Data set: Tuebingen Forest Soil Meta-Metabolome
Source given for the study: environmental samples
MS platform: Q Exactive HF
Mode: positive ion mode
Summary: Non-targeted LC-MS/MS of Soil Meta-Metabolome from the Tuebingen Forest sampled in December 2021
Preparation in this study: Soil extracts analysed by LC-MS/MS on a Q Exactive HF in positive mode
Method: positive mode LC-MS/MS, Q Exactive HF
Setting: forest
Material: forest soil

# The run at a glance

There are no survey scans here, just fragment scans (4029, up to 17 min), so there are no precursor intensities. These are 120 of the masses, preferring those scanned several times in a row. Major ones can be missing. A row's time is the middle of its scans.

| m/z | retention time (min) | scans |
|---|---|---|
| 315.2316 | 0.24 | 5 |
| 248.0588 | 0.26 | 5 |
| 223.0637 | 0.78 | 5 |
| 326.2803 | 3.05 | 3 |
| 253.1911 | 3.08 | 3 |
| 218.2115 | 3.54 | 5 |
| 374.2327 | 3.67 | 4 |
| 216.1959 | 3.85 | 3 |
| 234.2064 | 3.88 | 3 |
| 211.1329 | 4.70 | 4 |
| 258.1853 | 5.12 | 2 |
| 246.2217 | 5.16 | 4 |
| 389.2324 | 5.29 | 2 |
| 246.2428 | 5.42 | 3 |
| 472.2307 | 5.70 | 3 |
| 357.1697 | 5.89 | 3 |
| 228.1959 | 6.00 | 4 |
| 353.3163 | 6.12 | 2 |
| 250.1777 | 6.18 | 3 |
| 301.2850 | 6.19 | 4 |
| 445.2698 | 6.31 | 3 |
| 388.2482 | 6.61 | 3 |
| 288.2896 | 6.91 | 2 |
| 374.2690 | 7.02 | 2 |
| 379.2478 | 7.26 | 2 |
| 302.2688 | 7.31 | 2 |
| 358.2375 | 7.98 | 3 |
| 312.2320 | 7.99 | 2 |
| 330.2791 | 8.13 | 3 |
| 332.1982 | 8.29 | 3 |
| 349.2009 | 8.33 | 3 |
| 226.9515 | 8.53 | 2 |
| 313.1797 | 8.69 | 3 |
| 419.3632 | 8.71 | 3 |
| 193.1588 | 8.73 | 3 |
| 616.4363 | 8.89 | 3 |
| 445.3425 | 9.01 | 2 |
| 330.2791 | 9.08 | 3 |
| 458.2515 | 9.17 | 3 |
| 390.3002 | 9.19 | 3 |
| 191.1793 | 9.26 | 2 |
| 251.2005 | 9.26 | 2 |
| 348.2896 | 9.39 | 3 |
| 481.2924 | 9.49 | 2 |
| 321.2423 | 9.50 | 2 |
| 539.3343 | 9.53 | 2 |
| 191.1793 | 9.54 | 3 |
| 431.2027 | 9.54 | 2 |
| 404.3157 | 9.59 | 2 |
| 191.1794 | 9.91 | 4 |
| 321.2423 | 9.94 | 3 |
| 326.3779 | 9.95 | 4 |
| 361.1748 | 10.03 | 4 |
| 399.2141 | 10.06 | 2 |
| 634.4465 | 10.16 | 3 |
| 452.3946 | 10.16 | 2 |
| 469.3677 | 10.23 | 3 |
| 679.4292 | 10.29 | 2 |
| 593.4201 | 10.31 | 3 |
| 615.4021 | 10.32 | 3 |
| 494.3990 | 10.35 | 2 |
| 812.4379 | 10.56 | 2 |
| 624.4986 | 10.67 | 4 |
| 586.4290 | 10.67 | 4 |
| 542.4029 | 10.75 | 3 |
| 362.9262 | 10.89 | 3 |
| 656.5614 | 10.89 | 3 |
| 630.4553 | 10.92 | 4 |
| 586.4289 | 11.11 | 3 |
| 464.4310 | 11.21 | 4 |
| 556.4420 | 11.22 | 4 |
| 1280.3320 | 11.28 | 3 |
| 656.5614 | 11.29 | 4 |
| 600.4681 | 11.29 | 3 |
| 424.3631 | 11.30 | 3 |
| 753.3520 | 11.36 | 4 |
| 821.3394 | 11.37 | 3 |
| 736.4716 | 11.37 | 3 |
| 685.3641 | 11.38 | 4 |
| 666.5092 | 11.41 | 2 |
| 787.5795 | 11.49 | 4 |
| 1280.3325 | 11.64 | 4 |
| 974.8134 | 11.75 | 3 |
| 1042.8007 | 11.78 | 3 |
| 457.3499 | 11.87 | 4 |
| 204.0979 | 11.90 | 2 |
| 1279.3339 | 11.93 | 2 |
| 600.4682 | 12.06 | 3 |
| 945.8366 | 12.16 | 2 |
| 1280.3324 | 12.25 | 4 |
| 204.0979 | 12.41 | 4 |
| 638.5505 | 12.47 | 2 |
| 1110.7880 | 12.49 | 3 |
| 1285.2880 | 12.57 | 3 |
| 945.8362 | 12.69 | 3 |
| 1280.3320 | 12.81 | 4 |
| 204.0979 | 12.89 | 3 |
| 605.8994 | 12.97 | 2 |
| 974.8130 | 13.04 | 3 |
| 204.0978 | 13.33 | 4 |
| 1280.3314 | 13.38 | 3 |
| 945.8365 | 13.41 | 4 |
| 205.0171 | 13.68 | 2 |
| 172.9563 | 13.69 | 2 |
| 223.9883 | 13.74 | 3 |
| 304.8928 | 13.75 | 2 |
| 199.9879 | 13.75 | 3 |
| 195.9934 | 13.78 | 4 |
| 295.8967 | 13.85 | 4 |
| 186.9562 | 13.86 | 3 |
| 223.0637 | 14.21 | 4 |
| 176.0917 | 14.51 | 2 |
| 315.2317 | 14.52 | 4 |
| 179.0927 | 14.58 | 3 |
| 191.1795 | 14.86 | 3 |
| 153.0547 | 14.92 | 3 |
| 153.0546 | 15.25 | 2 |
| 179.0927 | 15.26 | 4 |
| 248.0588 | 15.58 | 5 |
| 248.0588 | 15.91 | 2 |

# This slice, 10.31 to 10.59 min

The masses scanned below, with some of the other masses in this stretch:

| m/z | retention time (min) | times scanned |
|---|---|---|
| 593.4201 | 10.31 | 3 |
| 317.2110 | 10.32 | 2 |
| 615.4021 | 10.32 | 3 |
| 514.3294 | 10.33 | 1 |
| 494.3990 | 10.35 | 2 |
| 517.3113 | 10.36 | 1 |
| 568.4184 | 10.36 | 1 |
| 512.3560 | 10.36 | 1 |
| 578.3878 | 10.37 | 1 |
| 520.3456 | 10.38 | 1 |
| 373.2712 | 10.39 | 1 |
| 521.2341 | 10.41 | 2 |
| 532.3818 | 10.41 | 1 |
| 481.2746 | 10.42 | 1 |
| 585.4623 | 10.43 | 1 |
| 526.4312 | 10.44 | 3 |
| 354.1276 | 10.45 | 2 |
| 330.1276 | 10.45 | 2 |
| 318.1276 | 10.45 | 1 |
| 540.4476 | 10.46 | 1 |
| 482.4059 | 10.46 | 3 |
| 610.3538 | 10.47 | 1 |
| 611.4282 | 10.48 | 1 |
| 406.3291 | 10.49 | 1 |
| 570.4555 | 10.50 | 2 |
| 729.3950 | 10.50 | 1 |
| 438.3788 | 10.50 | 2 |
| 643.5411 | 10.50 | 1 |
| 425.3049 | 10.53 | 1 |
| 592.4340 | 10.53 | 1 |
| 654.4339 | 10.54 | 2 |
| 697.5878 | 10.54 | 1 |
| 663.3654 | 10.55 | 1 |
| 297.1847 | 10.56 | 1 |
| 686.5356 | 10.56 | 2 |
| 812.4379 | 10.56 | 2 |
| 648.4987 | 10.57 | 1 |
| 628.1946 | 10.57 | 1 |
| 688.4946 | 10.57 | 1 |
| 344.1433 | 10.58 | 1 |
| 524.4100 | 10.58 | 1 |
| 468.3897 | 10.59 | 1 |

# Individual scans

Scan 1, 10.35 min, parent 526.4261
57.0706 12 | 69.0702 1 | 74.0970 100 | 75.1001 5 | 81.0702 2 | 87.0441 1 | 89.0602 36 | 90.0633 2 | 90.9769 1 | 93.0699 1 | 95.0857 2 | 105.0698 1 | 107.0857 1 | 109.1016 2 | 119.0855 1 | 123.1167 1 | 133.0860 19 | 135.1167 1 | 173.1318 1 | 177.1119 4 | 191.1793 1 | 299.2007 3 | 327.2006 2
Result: The ion is C34H56NO3+.
Peaks: m/z 57.0706 C4H9+; m/z 74.0970 C4H12N+

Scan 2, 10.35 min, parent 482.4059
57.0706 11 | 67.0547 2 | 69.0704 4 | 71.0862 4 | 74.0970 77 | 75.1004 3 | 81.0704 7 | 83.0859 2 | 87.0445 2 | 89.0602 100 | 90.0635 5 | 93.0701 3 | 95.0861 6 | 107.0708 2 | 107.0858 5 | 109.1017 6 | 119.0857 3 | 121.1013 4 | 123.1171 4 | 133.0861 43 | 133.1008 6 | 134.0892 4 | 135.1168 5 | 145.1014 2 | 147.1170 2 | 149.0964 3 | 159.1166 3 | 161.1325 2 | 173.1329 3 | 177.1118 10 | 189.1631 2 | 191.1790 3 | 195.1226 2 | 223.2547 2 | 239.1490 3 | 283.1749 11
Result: The ion is C25H56NO7+. Likely class: Organooxygen compounds.
Peaks: m/z 57.0706 C4H9+; m/z 69.0704 C5H9+; m/z 71.0862 C5H11+; m/z 81.0704 C6H9+; m/z 95.0861 C7H11+; m/z 107.0858 C8H11+; m/z 109.1017 C8H13+; m/z 135.1168 C10H15+; m/z 283.1749 C12H27O7+

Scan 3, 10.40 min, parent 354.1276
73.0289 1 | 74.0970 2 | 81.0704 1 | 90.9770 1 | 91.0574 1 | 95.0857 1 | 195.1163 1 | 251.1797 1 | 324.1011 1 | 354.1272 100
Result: Fragments with one fitting formula: 95.0857 C7H11+, 81.0704 C6H9+, 74.0970 C4H12N+, 73.0289 C3H5O2+. No confident formula. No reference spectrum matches.

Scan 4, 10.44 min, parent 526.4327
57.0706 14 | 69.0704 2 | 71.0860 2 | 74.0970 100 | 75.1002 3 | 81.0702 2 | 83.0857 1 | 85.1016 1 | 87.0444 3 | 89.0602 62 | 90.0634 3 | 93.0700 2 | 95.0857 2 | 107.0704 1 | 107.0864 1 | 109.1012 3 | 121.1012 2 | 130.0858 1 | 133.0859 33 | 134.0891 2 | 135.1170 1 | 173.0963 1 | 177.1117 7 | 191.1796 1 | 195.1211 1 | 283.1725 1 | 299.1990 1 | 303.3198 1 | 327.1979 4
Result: The ion is C27H60NO8+. Likely class: Organooxygen compounds.
Peaks: m/z 57.0706 C4H9+

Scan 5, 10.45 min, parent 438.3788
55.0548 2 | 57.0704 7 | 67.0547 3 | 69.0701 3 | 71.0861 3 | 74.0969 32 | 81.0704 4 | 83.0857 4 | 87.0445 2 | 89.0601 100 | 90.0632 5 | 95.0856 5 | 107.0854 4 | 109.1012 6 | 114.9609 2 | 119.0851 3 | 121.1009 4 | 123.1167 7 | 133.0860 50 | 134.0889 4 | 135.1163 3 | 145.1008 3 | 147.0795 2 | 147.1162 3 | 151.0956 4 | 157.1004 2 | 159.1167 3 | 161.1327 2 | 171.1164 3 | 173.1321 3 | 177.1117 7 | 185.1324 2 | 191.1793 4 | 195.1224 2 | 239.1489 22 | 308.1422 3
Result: The ion is C23H52NO6+. Likely class: Organooxygen compounds.
Peaks: m/z 57.0704 C4H9+; m/z 83.0857 C6H11+; m/z 95.0856 C7H11+; m/z 109.1012 C8H13+; m/z 123.1167 C9H15+; m/z 191.1793 C14H23+; m/z 239.1489 C10H23O6+

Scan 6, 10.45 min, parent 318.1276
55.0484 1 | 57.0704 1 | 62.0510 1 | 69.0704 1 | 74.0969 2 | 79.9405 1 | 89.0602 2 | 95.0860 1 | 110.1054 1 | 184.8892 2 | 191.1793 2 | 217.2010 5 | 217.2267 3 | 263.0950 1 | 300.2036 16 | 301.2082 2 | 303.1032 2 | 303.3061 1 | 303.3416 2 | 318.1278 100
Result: Fragments with one fitting formula: 95.0860 C7H11+, 89.0602 C4H9O2+, 74.0969 C4H12N+, 69.0704 C5H9+, 57.0704 C4H9+. No confident formula. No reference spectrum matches.

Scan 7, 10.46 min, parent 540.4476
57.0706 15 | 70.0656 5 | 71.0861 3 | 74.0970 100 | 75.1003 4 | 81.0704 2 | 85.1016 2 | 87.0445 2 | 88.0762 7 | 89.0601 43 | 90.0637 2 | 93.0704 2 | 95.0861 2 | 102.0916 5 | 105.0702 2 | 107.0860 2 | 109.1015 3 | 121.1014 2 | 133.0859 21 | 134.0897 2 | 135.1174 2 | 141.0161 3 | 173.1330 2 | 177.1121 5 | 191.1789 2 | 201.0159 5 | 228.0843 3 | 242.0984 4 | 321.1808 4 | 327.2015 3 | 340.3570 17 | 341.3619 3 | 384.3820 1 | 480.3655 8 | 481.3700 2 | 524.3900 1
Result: The ion is C28H62NO8+. Likely class: Organooxygen compounds. This scan alone may not settle the call.
Peaks: m/z 57.0706 C4H9+

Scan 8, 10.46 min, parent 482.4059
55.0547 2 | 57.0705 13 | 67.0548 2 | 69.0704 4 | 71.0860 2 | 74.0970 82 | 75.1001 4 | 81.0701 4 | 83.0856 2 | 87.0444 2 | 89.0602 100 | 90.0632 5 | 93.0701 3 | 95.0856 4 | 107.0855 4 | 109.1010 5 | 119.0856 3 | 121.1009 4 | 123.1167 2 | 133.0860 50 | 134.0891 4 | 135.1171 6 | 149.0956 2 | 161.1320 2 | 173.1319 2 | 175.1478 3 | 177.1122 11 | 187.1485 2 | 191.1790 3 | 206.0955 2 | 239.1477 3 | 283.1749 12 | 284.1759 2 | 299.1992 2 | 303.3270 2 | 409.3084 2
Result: The ion is C25H56NO7+. Likely class: Organooxygen compounds.
Peaks: m/z 57.0705 C4H9+; m/z 109.1010 C8H13+; m/z 135.1171 C10H15+; m/z 283.1749 C12H27O7+

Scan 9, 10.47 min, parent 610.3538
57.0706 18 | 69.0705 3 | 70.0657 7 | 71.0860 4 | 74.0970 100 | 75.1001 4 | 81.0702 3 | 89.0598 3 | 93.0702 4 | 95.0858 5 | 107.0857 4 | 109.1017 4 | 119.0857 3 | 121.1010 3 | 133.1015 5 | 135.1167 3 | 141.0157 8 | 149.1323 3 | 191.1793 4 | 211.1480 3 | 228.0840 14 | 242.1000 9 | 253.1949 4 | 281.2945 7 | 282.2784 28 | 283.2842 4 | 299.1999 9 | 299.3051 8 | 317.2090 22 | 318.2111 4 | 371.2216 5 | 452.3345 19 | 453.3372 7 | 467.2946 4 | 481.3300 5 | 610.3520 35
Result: Fragments with one fitting formula: 74.0970 C4H12N+, 70.0657 C4H8N+. No confident formula. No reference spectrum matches.

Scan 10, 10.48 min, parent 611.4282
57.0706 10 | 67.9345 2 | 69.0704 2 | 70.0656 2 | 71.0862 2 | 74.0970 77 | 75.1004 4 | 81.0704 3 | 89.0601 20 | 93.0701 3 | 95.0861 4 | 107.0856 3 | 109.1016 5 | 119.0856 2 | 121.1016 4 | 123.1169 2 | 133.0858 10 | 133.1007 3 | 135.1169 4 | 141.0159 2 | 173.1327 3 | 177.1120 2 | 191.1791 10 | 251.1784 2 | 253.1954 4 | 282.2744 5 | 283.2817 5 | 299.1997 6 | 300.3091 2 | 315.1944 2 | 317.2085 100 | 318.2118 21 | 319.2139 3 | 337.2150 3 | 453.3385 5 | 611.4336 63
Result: Fragments with one fitting formula: 89.0601 C4H9O2+, 74.0970 C4H12N+. Commonly read as 89.0601 (polyethylene glycol unit), though other structures fit. No confident formula. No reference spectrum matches.

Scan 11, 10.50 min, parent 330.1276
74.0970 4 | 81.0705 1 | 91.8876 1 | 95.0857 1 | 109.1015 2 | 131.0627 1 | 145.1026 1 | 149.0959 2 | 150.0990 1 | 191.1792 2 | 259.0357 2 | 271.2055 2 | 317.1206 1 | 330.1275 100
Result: Fragments with one fitting formula: 109.1015 C8H13+, 95.0857 C7H11+, 81.0705 C6H9+, 74.0970 C4H12N+. No confident formula. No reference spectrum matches.

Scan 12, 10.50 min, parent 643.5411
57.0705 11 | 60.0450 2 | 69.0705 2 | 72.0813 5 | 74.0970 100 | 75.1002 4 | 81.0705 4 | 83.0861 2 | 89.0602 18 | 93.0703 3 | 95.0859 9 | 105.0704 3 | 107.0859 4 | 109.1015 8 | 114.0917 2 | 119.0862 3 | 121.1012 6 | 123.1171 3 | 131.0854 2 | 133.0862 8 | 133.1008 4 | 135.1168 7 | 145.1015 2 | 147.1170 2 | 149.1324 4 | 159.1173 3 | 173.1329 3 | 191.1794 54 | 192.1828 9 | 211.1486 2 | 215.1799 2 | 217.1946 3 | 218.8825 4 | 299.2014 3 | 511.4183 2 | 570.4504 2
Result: Candidate ion formulas, none certain: C40H71N2O4+, score 0.56. Under C40H71N2O4+: fragment formulas: 191.1794 C14H23+, 135.1168 C10H15+, 109.1015 C8H13+, 107.0859 C8H11+, 95.0859 C7H11+, 74.0970 C4H12N+, 72.0813 C4H10N+, 57.0705 C4H9+. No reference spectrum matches.

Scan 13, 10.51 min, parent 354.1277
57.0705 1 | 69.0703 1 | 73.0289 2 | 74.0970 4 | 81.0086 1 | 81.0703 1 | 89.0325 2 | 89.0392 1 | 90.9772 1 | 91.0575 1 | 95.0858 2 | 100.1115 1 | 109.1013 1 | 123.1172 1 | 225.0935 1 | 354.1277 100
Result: Fragments with one fitting formula: 123.1172 C9H15+, 109.1013 C8H13+, 95.0858 C7H11+, 89.0392 C7H5+, 81.0703 C6H9+, 74.0970 C4H12N+, 73.0289 C3H5O2+, 69.0703 C5H9+, 57.0705 C4H9+. No confident formula. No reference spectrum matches.

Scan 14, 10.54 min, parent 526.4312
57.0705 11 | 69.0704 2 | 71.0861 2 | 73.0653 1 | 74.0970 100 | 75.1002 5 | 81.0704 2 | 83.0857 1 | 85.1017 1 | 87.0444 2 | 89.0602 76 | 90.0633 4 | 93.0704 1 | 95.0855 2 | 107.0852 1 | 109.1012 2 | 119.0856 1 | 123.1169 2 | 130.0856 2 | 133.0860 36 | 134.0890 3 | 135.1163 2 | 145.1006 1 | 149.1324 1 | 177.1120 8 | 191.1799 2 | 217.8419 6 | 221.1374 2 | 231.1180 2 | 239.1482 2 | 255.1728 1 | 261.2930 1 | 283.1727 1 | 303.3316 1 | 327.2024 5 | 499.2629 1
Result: The ion is C27H60NO8+. Likely class: Organooxygen compounds.
Peaks: m/z 57.0705 C4H9+; m/z 327.2024 C14H31O8+

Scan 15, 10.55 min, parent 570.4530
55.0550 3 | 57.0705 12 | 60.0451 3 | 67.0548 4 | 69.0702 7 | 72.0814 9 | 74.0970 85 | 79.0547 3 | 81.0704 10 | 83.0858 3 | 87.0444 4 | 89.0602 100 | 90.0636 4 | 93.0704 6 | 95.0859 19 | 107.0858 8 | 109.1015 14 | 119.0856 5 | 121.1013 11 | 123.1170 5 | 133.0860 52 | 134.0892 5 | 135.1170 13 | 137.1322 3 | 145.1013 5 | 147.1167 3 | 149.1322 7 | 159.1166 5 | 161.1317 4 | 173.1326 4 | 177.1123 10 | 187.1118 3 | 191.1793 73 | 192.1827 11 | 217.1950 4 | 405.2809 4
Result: Fragments with one fitting formula: 135.1170 C10H15+, 109.1015 C8H13+, 107.0858 C8H11+, 95.0859 C7H11+, 93.0704 C7H9+, 89.0602 C4H9O2+, 81.0704 C6H9+, 74.0970 C4H12N+, 72.0814 C4H10N+, 69.0702 C5H9+, 57.0705 C4H9+. Commonly read as 89.0602 (polyethylene glycol unit), though other structures fit. No confident formula. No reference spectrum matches.

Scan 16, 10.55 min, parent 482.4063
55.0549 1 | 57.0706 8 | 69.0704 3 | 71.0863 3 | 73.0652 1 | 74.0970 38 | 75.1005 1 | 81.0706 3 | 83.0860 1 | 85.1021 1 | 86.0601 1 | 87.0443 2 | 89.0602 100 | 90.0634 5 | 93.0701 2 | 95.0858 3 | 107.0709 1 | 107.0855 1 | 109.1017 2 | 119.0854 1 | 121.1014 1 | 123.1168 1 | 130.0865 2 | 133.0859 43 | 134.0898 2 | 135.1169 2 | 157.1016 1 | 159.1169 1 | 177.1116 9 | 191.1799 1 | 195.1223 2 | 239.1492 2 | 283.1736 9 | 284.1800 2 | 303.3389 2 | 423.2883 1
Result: The ion is C25H56NO7+. Likely class: Organooxygen compounds.
Peaks: m/z 57.0706 C4H9+

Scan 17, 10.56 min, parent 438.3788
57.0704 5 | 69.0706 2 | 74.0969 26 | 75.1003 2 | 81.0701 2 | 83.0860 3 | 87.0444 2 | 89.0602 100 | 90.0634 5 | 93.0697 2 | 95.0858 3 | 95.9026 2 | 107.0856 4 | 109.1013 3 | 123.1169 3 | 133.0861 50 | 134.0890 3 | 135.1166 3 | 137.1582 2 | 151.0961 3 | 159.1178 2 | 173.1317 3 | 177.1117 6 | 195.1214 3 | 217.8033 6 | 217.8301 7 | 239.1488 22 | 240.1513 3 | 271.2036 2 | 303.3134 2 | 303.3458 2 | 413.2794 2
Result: The ion is C23H52NO6+. Likely class: Organooxygen compounds.
Peaks: m/z 57.0704 C4H9+; m/z 107.0856 C8H11+; m/z 239.1488 C10H23O6+

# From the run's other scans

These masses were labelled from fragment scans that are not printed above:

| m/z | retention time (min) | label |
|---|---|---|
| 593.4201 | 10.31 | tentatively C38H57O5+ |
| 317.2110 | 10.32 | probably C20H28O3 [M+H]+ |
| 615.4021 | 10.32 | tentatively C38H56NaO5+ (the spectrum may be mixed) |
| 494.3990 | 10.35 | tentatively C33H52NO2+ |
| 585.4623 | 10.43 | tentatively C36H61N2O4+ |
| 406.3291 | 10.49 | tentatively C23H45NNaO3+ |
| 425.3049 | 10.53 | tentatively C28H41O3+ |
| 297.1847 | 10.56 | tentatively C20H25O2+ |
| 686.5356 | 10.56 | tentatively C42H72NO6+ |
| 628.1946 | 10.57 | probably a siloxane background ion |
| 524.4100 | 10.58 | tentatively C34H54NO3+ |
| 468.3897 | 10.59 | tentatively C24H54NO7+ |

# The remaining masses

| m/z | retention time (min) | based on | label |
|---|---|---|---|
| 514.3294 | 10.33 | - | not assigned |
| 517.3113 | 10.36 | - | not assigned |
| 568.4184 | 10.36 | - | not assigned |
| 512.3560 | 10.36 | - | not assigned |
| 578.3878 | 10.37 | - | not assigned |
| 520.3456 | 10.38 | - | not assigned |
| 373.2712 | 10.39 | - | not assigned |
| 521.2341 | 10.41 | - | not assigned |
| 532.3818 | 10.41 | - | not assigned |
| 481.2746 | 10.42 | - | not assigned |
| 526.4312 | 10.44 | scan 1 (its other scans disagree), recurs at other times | C34H56NO3+ (perhaps background, or a peak's tail) |
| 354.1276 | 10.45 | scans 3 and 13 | not assigned |
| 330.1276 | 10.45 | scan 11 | not assigned |
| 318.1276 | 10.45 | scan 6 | not assigned |
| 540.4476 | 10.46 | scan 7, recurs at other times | probably C28H62NO8+ (perhaps background, or a peak's tail) |
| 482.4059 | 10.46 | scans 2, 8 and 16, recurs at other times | C25H56NO7+ (perhaps background, or a peak's tail) |
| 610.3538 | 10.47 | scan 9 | not assigned |
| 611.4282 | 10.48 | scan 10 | not assigned |
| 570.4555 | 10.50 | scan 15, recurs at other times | not assigned (perhaps background, or a peak's tail) |
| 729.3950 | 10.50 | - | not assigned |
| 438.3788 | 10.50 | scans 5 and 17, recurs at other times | C23H52NO6+ (perhaps background, or a peak's tail) |
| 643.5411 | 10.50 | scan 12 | not assigned |
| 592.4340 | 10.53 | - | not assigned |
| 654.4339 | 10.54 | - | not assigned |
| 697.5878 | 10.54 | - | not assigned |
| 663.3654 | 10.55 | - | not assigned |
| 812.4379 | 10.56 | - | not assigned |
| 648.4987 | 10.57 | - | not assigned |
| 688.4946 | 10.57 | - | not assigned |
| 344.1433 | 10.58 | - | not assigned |